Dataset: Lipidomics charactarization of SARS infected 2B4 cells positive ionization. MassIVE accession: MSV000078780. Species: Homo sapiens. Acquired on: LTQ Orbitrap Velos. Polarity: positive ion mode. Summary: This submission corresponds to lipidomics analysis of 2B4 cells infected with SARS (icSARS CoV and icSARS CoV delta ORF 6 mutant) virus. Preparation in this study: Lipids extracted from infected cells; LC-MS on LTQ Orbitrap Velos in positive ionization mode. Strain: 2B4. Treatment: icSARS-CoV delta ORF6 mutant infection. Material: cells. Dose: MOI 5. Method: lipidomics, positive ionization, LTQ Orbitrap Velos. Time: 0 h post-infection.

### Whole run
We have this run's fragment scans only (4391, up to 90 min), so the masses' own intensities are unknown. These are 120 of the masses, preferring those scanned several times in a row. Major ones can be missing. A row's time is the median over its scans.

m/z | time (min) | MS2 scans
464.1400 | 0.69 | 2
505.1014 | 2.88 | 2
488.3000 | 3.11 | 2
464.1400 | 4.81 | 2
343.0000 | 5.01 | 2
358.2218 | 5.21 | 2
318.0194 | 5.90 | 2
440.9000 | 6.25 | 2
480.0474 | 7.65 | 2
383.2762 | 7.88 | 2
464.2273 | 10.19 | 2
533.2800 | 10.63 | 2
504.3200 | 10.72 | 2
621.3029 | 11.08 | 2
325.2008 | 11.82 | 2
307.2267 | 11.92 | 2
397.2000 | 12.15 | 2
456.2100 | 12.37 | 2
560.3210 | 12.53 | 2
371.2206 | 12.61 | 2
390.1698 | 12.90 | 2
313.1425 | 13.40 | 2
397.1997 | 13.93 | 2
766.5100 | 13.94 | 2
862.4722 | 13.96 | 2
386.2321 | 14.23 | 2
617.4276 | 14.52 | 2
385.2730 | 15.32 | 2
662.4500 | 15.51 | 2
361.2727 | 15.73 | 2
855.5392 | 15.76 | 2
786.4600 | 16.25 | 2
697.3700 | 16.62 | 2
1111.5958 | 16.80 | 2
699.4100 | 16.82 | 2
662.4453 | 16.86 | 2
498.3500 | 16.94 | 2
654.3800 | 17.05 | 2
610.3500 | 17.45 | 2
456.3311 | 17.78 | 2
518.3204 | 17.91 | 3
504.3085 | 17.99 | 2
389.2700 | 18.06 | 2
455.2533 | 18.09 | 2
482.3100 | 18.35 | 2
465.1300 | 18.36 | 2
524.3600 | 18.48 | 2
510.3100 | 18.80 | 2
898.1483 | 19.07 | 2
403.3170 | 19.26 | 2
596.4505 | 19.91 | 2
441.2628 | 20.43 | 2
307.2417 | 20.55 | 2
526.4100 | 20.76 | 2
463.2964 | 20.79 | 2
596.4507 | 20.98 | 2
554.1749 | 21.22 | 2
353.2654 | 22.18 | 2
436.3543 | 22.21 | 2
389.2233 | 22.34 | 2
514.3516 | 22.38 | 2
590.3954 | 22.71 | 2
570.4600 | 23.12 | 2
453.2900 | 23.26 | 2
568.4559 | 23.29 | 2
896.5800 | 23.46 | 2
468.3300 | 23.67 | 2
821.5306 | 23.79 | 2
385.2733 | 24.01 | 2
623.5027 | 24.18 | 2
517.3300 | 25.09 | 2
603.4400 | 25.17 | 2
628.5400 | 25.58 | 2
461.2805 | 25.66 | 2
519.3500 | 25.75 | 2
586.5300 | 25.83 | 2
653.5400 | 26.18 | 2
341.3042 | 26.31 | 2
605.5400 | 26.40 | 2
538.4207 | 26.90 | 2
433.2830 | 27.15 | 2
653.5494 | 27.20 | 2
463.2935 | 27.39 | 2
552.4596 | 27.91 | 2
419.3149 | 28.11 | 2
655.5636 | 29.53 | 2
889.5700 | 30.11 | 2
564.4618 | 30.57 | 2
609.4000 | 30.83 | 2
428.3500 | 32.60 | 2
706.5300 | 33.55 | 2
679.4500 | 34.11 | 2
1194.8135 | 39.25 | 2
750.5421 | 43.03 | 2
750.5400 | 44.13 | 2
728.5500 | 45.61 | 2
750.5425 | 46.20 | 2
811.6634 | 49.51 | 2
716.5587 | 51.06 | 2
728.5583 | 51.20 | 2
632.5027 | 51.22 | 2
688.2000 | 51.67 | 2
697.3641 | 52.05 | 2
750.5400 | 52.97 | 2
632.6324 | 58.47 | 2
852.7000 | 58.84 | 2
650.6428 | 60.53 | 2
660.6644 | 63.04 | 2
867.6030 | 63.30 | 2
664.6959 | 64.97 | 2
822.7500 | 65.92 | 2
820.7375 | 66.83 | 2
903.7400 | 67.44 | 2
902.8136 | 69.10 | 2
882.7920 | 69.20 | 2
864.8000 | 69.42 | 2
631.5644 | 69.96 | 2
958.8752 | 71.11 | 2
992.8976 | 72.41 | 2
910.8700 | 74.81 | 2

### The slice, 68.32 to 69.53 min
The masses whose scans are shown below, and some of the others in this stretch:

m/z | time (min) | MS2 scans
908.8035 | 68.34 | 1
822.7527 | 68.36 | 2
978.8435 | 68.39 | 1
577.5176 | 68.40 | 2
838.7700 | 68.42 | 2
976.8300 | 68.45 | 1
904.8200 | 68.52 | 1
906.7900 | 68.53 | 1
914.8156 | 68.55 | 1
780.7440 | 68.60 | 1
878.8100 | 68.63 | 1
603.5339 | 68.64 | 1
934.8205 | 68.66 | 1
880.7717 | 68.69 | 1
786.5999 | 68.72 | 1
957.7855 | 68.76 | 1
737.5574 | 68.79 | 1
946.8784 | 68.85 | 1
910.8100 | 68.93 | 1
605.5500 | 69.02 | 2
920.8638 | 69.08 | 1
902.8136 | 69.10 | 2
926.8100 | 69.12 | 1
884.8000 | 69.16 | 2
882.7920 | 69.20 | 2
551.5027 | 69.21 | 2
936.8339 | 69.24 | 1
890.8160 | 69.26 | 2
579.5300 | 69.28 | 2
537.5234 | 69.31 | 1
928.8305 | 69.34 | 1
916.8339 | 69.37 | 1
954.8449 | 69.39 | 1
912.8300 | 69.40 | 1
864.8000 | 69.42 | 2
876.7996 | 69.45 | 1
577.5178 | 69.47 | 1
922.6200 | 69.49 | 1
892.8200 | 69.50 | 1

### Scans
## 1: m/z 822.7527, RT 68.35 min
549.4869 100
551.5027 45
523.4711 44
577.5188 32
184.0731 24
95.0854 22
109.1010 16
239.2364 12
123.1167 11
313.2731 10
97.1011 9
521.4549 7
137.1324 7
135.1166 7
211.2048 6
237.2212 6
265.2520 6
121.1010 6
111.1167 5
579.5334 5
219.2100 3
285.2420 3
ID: triacylglycerol; TG 48:1; C51H96O6; [M+NH4]+.
Fragment ions:
95.0854 C7H11+
97.1011 C7H13+
109.1010 C8H13+
111.1167 C8H15+
121.1010 C9H13+
123.1167 C9H15+
135.1166 C10H15+
137.1324 C10H17+
211.2048 C14H27O+
237.2212 C16H29O+
239.2364 C16H31O+
265.2520 C18H33O+
313.2731 C19H37O3+
521.4549 C33H61O4+
523.4711 C33H63O4+
549.4869 C35H65O4+
551.5027 C35H67O4+
577.5188 C37H69O4+
579.5334 C37H71O4+

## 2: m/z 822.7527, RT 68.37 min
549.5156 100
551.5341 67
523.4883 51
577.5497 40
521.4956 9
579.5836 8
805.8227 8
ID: Best ion formula, uncertain: C51H100NO6+.

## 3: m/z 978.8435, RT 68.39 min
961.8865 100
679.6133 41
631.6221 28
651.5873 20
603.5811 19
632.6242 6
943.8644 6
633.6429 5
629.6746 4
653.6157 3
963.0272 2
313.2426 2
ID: The ion is C63H112NO6+. A better scan would help confirm this.

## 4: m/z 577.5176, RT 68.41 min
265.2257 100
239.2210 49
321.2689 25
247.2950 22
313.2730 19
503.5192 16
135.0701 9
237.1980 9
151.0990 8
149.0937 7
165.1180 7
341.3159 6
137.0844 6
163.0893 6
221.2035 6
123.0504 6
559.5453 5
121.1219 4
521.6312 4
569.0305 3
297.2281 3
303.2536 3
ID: The ion is C37H69O4+. A better scan would help confirm this. Some main peaks are unassigned, so the spectrum may be mixed.

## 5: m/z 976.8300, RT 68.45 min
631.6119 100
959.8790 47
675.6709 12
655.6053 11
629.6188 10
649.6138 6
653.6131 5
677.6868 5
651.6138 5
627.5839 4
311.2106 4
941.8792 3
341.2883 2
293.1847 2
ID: Best ion formula, uncertain: C63H110NO6+. A better scan would help confirm this.

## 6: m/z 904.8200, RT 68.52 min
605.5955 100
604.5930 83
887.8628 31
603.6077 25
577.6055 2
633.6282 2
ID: Best ion formula, uncertain: C57H108NO6+. What was isolated is the M+2 isotope of that ion.

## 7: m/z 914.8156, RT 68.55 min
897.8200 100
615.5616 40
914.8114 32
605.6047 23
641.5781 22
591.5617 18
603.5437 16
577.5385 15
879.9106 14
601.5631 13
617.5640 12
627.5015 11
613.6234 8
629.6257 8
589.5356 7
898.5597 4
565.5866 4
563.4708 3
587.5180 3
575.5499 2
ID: Best ion formula, uncertain: C58H108NO6+.

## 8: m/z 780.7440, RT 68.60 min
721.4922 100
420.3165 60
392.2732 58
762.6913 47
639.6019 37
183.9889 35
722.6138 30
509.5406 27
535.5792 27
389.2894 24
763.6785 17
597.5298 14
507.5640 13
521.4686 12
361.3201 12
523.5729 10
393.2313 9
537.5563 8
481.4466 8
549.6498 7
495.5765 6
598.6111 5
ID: Best ion formula, uncertain: C49H98NO5+. Some main peaks are unassigned, so the spectrum may be mixed.

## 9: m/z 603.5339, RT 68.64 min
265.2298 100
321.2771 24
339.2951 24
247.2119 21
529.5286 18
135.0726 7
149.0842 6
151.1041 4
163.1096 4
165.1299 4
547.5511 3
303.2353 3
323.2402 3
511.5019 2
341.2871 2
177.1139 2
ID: Best ion formula, uncertain: C39H71O4+. Some main peaks are unassigned, so the spectrum may be mixed.

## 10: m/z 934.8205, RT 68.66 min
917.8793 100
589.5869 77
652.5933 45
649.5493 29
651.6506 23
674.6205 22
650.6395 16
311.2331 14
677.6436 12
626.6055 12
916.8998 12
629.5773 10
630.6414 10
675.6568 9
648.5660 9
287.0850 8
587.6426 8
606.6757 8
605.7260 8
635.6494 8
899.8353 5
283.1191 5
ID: Best ion formula, uncertain: C61H108NO5+.

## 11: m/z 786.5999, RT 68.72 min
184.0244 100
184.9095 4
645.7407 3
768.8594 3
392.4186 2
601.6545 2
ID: Best ion formula, uncertain: C44H85NO8P+. Estimated probability 0.72. Class: Glycerophospholipids. A better scan would help confirm this.
Fragment ions:
184.0244 C7H6NO5+

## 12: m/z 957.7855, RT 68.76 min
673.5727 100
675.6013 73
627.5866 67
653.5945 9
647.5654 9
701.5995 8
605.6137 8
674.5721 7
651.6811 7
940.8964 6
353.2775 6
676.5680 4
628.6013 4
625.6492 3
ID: Likely formula C61H106O6 ([M+Na]+, ion C61H106NaO6+). Estimated probability 0.92. Class: Glycerolipids. A better scan would help confirm this.
Fragment ions:
651.6811 C47H87+
675.6013 C45H80NaO2+

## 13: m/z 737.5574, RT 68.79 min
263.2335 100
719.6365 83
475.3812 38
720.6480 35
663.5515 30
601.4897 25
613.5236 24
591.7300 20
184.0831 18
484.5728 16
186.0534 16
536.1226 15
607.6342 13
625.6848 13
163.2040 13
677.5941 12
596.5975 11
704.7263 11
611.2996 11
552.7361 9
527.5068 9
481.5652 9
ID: Best ion formula, uncertain: C42H78N2O6P+. A better scan would help confirm this.

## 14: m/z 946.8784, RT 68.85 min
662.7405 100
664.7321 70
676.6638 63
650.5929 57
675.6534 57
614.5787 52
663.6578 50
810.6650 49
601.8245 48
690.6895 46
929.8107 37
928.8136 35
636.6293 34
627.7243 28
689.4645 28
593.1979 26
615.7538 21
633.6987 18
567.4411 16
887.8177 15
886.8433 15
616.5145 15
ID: Best ion formula, uncertain: C60H116NO6+.

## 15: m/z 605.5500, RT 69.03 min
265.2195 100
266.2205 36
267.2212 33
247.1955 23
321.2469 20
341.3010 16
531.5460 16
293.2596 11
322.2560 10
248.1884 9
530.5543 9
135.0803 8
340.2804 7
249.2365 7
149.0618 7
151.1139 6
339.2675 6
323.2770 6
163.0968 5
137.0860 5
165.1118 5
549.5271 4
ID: The ion is C39H73O4+. A better scan would help confirm this.

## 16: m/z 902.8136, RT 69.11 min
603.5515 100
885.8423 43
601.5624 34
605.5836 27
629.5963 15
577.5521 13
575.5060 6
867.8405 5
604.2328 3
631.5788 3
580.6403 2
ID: Best ion formula, uncertain: C57H108NO6+.

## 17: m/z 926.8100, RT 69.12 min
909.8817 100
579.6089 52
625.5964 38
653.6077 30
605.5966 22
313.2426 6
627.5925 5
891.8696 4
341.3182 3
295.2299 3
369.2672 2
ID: The ion is C59H108NO6+. A better scan would help confirm this.

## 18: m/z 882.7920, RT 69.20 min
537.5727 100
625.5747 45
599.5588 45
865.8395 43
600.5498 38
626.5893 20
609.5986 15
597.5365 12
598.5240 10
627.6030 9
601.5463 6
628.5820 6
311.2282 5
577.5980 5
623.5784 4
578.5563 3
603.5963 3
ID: Best ion formula, uncertain: C57H104NO5+. A better scan would help confirm this.

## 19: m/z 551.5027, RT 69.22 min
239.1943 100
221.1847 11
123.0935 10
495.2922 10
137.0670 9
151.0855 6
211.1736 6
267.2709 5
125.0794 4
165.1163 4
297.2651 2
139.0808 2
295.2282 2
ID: The ion is C35H67O4+. A better scan would help confirm this.

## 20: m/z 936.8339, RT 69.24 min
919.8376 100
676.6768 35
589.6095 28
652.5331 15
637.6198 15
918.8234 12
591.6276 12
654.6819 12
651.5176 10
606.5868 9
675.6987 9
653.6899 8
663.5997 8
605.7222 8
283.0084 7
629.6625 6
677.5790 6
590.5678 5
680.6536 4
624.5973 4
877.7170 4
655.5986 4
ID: Best ion formula, uncertain: C61H110NO5+. Estimated probability 0.55.
Fragment ions:
590.5678 C42H72N+
655.5986 C44H79O3+
675.6987 C46H91O2+
676.6768 C48H86N+
680.6536 C43H86NO4+
918.8234 C61H108NO4+ (H2O lost)
919.8376 C61H109NO4+•

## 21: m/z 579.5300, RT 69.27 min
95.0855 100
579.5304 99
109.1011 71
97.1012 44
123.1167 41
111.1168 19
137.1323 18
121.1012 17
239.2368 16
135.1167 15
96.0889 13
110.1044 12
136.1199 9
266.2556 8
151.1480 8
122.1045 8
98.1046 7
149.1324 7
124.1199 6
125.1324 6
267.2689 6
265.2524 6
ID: By mass alone: 151.1480 C11H19+, 149.1324 C11H17+, 137.1323 C10H17+, 135.1167 C10H15+, 125.1324 C9H17+, 123.1167 C9H15+, 121.1012 C9H13+, 111.1168 C8H15+, 109.1011 C8H13+, 97.1012 C7H13+, 95.0855 C7H11+.

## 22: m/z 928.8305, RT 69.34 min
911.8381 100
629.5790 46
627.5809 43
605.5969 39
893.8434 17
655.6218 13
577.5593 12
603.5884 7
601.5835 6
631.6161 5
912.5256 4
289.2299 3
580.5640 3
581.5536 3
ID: Best ion formula, uncertain: C59H110NO6+.

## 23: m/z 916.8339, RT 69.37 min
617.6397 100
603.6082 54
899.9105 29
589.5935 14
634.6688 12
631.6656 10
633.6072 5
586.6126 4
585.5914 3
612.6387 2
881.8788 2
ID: Best ion formula, uncertain: C58H110NO6+.

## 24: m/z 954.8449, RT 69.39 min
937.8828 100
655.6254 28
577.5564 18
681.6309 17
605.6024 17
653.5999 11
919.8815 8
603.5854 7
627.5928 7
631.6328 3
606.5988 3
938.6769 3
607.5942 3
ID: The ion is C61H112NO6+. A better scan would help confirm this. Some main peaks are unassigned, so the spectrum may be mixed.

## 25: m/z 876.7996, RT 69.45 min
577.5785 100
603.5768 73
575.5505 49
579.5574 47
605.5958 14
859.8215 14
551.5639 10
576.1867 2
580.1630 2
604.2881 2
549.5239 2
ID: Best ion formula, uncertain: C55H106NO6+. A better scan would help confirm this. Estimated probability 0.80.

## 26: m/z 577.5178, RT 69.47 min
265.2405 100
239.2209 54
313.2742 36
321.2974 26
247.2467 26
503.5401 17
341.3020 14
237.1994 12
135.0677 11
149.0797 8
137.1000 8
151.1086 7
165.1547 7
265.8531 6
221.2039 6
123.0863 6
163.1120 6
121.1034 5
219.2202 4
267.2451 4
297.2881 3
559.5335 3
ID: Best ion formula, uncertain: C37H69O4+.

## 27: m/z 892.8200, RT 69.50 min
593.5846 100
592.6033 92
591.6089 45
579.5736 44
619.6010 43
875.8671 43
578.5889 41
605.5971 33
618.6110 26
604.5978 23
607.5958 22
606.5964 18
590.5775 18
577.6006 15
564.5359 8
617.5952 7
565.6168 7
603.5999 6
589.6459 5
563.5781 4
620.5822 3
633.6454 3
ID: Best ion formula, uncertain: C56H108NO6+. What was isolated is the M+2 isotope of that ion. Estimated probability 0.55.

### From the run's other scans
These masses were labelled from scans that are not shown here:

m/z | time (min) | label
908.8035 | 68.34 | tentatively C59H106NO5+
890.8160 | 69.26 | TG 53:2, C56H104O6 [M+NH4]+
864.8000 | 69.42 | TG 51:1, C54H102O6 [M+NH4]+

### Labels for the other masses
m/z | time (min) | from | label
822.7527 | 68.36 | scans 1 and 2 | TG 48:1, C51H96O6 [M+NH4]+
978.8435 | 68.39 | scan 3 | probably C63H112NO6+
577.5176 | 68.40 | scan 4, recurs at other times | probably C37H69O4+ (the spectrum may be mixed) (perhaps background, or a peak's tail)
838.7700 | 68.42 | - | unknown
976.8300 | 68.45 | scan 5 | tentatively C63H110NO6+
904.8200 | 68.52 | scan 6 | perhaps an isotope peak of C57H108NO6+
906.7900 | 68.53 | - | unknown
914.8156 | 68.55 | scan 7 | tentatively C58H108NO6+
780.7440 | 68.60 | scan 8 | tentatively C49H98NO5+ (the spectrum may be mixed)
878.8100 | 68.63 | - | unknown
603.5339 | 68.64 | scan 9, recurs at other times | tentatively C39H71O4+ (the spectrum may be mixed) (perhaps background, or a peak's tail)
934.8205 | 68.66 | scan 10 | tentatively C61H108NO5+
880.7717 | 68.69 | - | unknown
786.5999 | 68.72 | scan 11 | tentatively C44H85NO8P+
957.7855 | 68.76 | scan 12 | probably C61H106O6 [M+Na]+
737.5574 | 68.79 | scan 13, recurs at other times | tentatively C42H78N2O6P+ (perhaps background, or a peak's tail)
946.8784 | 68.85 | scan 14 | tentatively C60H116NO6+
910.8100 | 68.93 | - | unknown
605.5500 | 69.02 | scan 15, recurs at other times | probably C39H73O4+ (perhaps background, or a peak's tail)
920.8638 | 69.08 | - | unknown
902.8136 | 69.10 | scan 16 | tentatively C57H108NO6+
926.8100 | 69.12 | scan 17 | probably C59H108NO6+
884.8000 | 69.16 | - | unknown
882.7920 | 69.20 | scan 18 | tentatively C57H104NO5+
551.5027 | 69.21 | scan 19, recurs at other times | probably C35H67O4+ (perhaps background, or a peak's tail)
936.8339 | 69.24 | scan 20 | tentatively C61H110NO5+
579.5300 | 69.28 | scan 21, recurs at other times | unknown (perhaps background, or a peak's tail)
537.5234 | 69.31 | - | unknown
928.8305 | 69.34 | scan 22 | tentatively C59H110NO6+
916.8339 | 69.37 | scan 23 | tentatively C58H110NO6+
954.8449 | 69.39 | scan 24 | probably C61H112NO6+ (the spectrum may be mixed)
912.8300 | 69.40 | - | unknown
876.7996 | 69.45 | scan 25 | tentatively C55H106NO6+
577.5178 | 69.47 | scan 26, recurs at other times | tentatively C37H69O4+ (perhaps background, or a peak's tail)
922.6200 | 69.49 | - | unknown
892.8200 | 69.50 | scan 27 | perhaps an isotope peak of C56H108NO6+